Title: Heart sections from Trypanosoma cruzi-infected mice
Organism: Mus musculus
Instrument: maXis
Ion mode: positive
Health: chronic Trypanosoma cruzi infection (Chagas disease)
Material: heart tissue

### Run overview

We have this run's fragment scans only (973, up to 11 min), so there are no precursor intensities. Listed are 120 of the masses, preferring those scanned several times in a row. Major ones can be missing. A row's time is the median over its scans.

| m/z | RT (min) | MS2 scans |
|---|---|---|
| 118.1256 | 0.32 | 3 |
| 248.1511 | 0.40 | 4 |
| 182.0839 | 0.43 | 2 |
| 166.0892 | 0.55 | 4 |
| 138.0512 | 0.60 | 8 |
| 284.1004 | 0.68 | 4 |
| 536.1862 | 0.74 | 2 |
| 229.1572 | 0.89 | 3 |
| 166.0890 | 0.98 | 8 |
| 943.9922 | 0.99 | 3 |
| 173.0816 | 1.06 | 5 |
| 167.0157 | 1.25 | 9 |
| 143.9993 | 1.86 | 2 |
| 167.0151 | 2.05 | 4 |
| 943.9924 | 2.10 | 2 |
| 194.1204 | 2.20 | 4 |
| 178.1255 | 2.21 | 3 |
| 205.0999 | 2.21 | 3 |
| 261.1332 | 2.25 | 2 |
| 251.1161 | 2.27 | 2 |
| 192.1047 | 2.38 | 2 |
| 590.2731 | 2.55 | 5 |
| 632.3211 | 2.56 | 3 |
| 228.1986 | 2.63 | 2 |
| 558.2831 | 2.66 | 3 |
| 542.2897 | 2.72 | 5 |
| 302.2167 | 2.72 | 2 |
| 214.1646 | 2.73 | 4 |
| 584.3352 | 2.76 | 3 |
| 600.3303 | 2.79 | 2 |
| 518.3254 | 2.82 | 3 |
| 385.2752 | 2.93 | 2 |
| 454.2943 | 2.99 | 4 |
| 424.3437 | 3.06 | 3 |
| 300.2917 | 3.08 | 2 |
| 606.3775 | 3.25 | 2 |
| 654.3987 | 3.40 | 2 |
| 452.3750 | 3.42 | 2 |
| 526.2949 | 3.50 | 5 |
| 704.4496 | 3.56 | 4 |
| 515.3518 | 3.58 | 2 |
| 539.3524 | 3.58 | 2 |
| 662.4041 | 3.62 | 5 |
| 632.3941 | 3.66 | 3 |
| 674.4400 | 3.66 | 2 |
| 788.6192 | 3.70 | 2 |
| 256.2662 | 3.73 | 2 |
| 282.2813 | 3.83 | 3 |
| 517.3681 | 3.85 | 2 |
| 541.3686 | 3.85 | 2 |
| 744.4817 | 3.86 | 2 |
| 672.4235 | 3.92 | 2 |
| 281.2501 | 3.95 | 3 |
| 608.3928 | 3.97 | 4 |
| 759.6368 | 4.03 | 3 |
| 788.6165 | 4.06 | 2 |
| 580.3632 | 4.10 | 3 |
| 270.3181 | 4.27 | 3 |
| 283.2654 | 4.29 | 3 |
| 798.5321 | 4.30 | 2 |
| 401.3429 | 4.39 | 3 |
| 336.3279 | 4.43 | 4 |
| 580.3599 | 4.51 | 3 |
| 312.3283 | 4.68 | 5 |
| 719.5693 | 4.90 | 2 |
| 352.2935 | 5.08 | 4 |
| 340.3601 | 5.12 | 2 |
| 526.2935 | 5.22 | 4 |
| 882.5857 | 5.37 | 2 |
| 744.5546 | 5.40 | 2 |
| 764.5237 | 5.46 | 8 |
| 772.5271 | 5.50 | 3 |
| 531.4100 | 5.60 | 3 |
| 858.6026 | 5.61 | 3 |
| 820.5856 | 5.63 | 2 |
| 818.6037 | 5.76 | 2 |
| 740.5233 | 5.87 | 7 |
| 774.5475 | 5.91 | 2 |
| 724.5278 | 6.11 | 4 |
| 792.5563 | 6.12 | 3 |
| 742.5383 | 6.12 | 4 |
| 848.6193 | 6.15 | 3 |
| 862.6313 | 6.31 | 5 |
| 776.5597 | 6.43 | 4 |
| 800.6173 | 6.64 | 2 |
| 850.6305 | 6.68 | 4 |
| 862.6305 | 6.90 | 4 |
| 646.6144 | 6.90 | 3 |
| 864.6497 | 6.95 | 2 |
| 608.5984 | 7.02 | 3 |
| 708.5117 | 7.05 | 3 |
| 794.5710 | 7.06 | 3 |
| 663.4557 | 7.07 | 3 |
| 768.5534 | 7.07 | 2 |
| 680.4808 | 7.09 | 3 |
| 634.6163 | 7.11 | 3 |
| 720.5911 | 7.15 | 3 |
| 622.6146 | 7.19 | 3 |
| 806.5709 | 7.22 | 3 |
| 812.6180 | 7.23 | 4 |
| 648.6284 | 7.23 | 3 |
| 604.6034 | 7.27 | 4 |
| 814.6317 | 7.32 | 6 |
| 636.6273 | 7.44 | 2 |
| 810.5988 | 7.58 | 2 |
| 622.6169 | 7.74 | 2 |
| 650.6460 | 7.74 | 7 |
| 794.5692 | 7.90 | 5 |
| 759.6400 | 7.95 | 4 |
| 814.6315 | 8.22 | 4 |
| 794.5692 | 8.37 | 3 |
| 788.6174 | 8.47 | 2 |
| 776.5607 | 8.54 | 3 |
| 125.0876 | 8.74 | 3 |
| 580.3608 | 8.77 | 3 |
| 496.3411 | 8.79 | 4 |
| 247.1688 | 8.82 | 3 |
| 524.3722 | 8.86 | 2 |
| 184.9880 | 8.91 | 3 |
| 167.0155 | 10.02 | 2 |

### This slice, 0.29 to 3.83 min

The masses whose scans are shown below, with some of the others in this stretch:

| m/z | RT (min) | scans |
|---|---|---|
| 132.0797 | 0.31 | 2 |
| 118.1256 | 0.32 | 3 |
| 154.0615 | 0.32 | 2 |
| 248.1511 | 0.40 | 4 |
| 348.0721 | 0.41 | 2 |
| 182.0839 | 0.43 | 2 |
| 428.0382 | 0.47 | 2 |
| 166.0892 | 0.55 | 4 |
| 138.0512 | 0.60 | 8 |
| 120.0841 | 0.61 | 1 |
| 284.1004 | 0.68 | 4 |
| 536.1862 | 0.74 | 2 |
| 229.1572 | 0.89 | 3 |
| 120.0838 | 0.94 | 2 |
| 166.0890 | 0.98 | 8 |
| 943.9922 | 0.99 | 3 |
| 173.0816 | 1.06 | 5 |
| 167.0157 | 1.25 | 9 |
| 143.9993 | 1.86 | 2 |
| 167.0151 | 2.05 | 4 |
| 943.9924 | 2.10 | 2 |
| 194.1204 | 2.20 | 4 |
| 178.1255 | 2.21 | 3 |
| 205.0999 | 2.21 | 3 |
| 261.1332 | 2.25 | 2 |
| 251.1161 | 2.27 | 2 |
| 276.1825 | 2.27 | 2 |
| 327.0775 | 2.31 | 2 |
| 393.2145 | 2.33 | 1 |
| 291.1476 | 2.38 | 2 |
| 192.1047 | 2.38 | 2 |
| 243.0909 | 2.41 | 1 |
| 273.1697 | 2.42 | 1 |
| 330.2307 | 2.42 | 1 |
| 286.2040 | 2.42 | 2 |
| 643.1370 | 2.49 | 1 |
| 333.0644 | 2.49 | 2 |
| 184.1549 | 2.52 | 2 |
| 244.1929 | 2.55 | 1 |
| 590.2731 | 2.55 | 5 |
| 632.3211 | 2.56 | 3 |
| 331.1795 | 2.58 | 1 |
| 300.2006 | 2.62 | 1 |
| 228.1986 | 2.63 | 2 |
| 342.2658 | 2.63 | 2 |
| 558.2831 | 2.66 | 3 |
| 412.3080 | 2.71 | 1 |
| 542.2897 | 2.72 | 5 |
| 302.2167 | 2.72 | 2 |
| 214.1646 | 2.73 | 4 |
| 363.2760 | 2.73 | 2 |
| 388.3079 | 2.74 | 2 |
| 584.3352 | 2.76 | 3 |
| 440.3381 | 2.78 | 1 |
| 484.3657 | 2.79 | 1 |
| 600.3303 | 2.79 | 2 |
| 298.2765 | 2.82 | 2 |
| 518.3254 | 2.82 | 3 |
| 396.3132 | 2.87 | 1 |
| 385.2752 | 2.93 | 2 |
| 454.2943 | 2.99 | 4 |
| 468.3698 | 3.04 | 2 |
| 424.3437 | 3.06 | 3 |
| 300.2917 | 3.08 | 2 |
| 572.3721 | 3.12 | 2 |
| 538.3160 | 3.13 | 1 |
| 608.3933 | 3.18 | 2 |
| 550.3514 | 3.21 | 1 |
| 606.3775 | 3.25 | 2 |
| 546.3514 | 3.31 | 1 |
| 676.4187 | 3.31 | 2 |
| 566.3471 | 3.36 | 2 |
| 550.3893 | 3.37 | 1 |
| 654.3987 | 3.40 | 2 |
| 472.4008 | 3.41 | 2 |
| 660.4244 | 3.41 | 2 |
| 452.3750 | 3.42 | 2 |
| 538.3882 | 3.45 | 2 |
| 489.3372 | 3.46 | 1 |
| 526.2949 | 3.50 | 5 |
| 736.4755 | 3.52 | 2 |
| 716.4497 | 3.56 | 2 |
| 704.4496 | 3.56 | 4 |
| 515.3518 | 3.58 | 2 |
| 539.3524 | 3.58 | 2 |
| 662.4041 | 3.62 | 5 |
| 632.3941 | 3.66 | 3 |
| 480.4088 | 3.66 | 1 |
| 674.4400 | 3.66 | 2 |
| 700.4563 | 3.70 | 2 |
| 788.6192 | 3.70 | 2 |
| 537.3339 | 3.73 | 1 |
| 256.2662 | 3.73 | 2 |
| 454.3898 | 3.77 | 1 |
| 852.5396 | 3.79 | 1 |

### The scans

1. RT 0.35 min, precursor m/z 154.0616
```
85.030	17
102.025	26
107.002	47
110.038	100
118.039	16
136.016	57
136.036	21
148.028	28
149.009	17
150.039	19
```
Best ion formula, uncertain: C6H8N3O2+. A better scan would help confirm this. Some main peaks are unassigned, so the spectrum may be mixed.

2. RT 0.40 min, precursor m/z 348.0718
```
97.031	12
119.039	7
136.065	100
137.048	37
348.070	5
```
Level 2: adenosine 5'-monophosphate | C10H14N5O7P | [M+H]+ | Nc1ncnc2c1ncn2C1OC(COP(=O)(O)O)C(O)C1O Regioisomers cannot be ruled out by MS2. Compound class: Purine nucleotides.

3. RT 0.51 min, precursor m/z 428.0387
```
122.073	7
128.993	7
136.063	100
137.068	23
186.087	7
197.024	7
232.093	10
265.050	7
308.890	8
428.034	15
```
[M+H]+ of C10H15N5O10P2: Adenosine 3',5'-diphosphate, Nc1ncnc2c1ncn2C1OC(COP(=O)(O)O)C(OP(=O)(O)O)C1O, or an isomer much like it. Likely class: Purine nucleotides.
Peak formulas, by exact mass: 186.087: C7H12N3O3+; 232.093: C8H14N3O5+; 428.034: C10H16N5O10P2+ (precursor)

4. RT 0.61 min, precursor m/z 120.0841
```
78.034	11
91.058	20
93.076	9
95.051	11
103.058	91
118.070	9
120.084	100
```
Candidate ion formulas, none certain: C5H14NS+ 0.79. Top candidate: [M+H]+ of C5H13NS. If C5H14NS+: fragment formulas: 103.058 C5H11S+, 91.058 C4H11S+. Neutral losses: NH3 to 103.058.

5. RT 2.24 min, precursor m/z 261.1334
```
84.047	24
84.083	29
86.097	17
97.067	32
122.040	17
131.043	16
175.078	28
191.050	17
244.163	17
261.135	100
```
Small ions: 86.097 C5H12N+. Often a marker: 86.097 (leucine or isoleucine immonium); isomers are possible.

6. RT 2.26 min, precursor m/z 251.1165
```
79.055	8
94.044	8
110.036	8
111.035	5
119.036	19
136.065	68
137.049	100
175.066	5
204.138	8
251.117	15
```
Best ion formula, uncertain: C11H15N4O3+.
Peak formulas, by exact mass: 79.055: C6H7+; 251.117: C11H15N4O3+ (precursor)
Possible structures for C11H14N4O3 [M+H]+ (probability): Aristeromycin M, CC1CC(n2cnc3c(=O)[nH]cnc32)C(O)C1O 0.09; O=c1[nH]cnc2c1ncn2CC1CCC(CO)O1 0.07; something else 0.84

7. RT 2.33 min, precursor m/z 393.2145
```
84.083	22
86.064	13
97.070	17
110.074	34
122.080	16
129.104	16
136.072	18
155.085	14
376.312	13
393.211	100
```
Small ions: 129.104 C6H13N2O+, 122.080 C4H12NO3+.

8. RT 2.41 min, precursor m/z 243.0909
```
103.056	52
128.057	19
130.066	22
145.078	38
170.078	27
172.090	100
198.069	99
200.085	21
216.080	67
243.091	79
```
Likely lumichrome, Cc1cc2nc3[nH]c(=O)[nH]c(=O)c3nc2cc1C (C12H10N4O2, [M+H]+). Some main peaks are unassigned, so the spectrum may be mixed.

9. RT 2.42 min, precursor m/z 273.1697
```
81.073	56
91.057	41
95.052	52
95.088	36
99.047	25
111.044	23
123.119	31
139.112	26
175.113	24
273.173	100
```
Small ions: 123.119 C9H15+.

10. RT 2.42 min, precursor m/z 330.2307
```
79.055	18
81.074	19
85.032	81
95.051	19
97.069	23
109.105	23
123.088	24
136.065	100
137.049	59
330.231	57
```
Best ion formula, uncertain: C17H32NO5+. A better scan would help confirm this. Some main peaks are unassigned, so the spectrum may be mixed.

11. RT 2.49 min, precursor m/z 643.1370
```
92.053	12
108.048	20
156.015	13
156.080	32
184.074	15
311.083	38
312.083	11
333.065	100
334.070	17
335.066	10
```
Composition C24H28N8NaO8S2+; not identified further. Likely class: Benzene and substituted derivatives.
Peak formulas, by exact mass: 92.053: C3H10NS+; 108.048: C3H10NOS+

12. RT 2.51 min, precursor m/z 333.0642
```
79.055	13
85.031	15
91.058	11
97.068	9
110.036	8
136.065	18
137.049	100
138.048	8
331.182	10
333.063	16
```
Likely Sulfadimethoxine, COc1cc(NS(=O)(=O)c2ccc(N)cc2)nc(OC)n1 (C12H14N4O4S, [M+Na]+). Likely class: Benzene and substituted derivatives. Another ion of the same compound would help confirm this.
Peak formulas, by exact mass: 79.055: C6H7+; 91.058: C4H11S+; 110.036: C4H4N3O+; 333.063: C12H14N4NaO4S+ (precursor)

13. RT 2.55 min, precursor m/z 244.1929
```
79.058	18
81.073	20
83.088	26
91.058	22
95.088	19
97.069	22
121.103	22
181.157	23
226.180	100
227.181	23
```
Composition C13H26NO3+; not identified further.
Peak formulas, by exact mass: 121.103: C9H13+; 181.157: C12H21O+ (CH5NO2 lost); 226.180: C13H24NO2+ (H2O lost)
Possible structures for C13H25NO3 [M+H]+ (probability): N-Undecanoylglycine, CCCCCCCCCCC(=O)NCC(=O)O 0.14; something else 0.86

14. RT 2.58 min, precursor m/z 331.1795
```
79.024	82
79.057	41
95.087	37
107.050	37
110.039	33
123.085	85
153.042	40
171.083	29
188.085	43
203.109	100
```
Small ions: 95.087 C7H11+.

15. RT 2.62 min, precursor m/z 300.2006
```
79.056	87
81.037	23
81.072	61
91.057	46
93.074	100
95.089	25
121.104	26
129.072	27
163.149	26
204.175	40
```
Best ion formula, uncertain: C16H30NO2S+. A better scan would help confirm this. Some main peaks are unassigned, so the spectrum may be mixed.

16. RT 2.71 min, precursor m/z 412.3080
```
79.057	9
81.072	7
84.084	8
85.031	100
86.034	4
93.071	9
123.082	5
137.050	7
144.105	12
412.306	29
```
Composition C23H42NO5+; not identified further. A better scan would help confirm this. Some main peaks are unassigned, so the spectrum may be mixed.

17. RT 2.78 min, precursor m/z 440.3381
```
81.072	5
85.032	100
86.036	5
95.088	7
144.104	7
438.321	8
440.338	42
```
Composition C25H46NO5+; not identified further. A better scan would help confirm this. Some main peaks are unassigned, so the spectrum may be mixed.

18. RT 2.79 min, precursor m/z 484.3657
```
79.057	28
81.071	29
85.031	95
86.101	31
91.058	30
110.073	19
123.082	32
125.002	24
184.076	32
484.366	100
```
Small ions: 81.071 C6H9+.

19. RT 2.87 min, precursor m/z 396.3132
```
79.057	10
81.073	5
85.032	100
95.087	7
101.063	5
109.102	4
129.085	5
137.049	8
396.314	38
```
Best ion formula, uncertain: C23H42NO4+. Some main peaks are unassigned, so the spectrum may be mixed.

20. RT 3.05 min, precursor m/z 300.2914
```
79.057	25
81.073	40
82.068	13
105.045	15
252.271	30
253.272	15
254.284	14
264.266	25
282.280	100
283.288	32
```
Composition C18H38NO2+; not identified further.
Peak formulas, by exact mass: 252.271: C17H34N+ (CH4O2 lost); 254.284: C17H36N+ (CH2O2 lost); 264.266: C18H34N+ (2 H2O lost); 282.280: C18H36NO+ (H2O lost)

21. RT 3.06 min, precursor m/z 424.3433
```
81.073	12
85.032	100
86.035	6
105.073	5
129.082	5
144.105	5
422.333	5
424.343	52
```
Composition C25H46NO4+; not identified further. Some main peaks are unassigned, so the spectrum may be mixed.

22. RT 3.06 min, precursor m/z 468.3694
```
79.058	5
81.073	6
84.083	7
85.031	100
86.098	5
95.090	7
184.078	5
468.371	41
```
Best ion formula, uncertain: C27H50NO5+. A better scan would help confirm this. Some main peaks are unassigned, so the spectrum may be mixed.

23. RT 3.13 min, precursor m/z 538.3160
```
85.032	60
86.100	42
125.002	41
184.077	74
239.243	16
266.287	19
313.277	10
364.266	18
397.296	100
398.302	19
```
Composition C25H49NO9P+; not identified further. Likely class: Glycerophospholipids.
Peak formulas, by exact mass: 266.287: C18H36N+; 364.266: C18H38NO6+; 397.296: C23H41O5+

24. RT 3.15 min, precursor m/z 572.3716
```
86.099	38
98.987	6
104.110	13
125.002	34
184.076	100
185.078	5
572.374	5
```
[M+H]+ of LPC 22:4, C30H54NO7P.

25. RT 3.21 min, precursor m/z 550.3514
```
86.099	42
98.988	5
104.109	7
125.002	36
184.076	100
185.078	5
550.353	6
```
Composition C27H53NO8P+; not identified further. Likely class: Glycerophospholipids.

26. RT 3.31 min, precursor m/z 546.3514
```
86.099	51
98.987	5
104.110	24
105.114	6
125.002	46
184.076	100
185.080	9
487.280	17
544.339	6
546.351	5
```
Composition C26H54NNaO7P+; not identified further. Likely class: Glycerophospholipids.
Peak formulas, by exact mass: 487.280: C23H45NaO7P+ (C3H9N lost); 546.351: C26H54NNaO7P+ (precursor)

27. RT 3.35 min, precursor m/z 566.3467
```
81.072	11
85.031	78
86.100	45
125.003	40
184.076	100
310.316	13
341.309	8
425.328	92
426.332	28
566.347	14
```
Composition C27H53NO9P+; not identified further. Likely class: Glycerophospholipids.
Peak formulas, by exact mass: 81.072: C6H9+; 425.328: C25H45O5+; 566.347: C27H53NO9P+ (precursor)

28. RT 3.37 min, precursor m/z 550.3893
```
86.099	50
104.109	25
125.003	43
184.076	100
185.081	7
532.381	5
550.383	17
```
Composition C28H57NO7P+; not identified further. Likely class: Glycerophospholipids.
Peak formulas, by exact mass: 532.381: C28H55NO6P+ (H2O lost); 550.383: C28H57NO7P+ (precursor)

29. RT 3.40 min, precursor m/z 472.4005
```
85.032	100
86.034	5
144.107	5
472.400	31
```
Composition C27H54NO5+; not identified further. Another ion of the same compound would help confirm this. Some main peaks are unassigned, so the spectrum may be mixed.

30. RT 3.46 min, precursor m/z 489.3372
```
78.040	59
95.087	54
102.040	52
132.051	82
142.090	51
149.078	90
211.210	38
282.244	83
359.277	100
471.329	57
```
Neutral losses: H2O to 471.329. Small ions: 95.087 C7H11+.

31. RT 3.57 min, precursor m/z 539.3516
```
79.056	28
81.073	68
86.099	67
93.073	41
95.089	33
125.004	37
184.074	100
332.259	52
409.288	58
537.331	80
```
Not annotated.

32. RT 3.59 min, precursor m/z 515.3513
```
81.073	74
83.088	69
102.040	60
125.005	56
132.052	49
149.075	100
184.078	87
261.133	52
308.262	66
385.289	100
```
Not annotated.

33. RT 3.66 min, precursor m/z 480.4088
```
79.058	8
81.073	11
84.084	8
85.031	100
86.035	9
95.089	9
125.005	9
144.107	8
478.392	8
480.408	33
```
Composition C29H54NO4+; not identified further. Some main peaks are unassigned, so the spectrum may be mixed.

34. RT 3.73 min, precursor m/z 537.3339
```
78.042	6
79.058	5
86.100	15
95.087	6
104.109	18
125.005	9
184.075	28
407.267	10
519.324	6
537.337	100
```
Neutral losses: H2O to 519.324. Small ions: 95.087 C7H11+.

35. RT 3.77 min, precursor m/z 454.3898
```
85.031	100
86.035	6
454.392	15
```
Composition C27H52NO4+; not identified further. A better scan would help confirm this. Some main peaks are unassigned, so the spectrum may be mixed.

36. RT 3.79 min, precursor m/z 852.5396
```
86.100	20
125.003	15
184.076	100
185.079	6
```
Best ion formula, uncertain: C46H79NO11P+. A better scan would help confirm this.

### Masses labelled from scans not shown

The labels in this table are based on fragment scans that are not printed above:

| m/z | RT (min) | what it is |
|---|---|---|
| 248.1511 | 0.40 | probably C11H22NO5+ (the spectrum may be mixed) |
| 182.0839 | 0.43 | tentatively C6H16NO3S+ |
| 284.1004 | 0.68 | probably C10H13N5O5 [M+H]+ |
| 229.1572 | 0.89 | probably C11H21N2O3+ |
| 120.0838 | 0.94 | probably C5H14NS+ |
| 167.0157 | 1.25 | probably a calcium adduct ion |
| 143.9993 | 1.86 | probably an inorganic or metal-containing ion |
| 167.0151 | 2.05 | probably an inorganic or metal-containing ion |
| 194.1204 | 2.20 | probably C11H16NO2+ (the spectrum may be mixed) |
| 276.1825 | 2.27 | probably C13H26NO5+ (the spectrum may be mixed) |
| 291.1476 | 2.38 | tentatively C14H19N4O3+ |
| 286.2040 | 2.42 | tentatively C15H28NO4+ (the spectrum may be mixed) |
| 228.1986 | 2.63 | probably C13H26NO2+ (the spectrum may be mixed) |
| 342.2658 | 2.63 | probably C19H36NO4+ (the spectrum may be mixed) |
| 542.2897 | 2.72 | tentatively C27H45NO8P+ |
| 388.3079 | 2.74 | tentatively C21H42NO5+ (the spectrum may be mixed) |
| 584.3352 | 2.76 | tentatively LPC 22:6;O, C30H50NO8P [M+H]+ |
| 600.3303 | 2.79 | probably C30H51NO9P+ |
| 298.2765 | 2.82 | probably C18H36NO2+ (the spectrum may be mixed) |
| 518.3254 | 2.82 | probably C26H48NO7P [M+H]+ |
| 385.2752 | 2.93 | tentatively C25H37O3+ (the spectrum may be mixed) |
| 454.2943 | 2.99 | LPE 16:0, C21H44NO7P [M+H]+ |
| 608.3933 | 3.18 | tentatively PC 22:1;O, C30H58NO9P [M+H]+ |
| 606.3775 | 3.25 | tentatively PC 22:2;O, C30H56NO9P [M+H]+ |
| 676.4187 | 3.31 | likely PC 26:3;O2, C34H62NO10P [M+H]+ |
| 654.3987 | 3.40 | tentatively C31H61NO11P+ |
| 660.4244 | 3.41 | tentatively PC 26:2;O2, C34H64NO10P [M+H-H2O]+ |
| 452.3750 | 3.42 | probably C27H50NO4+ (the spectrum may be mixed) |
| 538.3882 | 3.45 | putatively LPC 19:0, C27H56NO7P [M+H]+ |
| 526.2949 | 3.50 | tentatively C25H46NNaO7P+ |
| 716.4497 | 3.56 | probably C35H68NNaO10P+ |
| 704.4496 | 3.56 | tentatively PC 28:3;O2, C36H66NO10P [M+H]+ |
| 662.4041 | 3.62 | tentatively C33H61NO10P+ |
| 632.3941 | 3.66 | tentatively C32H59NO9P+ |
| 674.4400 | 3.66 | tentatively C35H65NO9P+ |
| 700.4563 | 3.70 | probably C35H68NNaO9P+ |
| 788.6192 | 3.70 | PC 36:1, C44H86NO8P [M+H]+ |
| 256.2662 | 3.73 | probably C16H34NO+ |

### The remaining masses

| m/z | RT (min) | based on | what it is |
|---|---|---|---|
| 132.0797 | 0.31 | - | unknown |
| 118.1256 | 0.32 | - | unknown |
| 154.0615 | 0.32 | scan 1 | tentatively C6H8N3O2+ (the spectrum may be mixed) |
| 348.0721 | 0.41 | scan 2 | putatively adenosine 5'-monophosphate, C10H14N5O7P [M+H]+ |
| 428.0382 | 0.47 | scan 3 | Adenosine 3',5'-diphosphate or an isomer, C10H15N5O10P2 [M+H]+ |
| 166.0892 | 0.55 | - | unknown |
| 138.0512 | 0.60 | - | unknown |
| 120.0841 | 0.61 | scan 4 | unknown |
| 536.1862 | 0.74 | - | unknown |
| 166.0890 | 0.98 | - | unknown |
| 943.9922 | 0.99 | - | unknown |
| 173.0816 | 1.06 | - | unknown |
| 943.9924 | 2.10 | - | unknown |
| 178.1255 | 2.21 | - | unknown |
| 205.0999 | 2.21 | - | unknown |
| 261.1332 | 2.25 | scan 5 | unknown |
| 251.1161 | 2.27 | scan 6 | tentatively C11H15N4O3+ |
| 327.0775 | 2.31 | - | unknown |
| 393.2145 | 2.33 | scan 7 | unknown |
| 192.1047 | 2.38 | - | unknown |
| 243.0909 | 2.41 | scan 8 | likely lumichrome, C12H10N4O2 [M+H]+ (the spectrum may be mixed) |
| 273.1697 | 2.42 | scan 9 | unknown |
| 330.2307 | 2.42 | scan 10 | tentatively C17H32NO5+ (the spectrum may be mixed) |
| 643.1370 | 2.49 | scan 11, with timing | probably [2M+Na]+ of the molecule that gives 333.0644 (likely Sulfadimethoxine), often an added standard |
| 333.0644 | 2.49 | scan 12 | likely Sulfadimethoxine, C12H14N4O4S [M+Na]+, often an added standard |
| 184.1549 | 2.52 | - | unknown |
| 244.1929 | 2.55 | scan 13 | C13H26NO3+ |
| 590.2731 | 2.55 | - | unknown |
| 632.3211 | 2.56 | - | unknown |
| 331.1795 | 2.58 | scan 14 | unknown |
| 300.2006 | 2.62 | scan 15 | tentatively C16H30NO2S+ (the spectrum may be mixed) |
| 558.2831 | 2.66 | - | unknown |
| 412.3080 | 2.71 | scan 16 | probably C23H42NO5+ (the spectrum may be mixed) |
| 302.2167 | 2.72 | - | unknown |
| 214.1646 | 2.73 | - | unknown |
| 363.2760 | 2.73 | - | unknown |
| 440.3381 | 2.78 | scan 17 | probably C25H46NO5+ (the spectrum may be mixed) |
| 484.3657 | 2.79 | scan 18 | unknown |
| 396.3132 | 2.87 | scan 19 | tentatively C23H42NO4+ (the spectrum may be mixed) |
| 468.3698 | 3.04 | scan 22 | tentatively C27H50NO5+ (the spectrum may be mixed) |
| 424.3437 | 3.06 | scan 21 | probably C25H46NO4+ (the spectrum may be mixed) |
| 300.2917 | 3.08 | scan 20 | C18H38NO2+ |
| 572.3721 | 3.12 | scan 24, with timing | LPC 22:4, C30H54NO7P [M+H]+, though it may just be [M+H-2H2O]+ of the molecule that gives 608.3933 (tentatively PC 22:1;O) |
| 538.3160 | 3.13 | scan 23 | C25H49NO9P+ |
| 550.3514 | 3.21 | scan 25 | C27H53NO8P+ |
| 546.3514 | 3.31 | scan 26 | C26H54NNaO7P+ |
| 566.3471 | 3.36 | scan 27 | C27H53NO9P+ |
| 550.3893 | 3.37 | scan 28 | C28H57NO7P+ |
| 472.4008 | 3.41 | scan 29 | probably C27H54NO5+ (the spectrum may be mixed) |
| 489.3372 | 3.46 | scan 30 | unknown |
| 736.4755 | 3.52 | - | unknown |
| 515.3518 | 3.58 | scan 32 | unknown |
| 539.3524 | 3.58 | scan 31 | unknown |
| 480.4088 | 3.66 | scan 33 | probably C29H54NO4+ (the spectrum may be mixed) |
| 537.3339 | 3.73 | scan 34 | unknown |
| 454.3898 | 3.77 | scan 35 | probably C27H52NO4+ (the spectrum may be mixed) |
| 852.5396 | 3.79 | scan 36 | tentatively C46H79NO11P+ |

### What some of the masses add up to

- At 2.49 min, 2 masses probably come from one molecule, likely Sulfadimethoxine (C12H14N4O4S), often an added standard: 333.0644 [M+Na]+ and 643.1370 [2M+Na]+.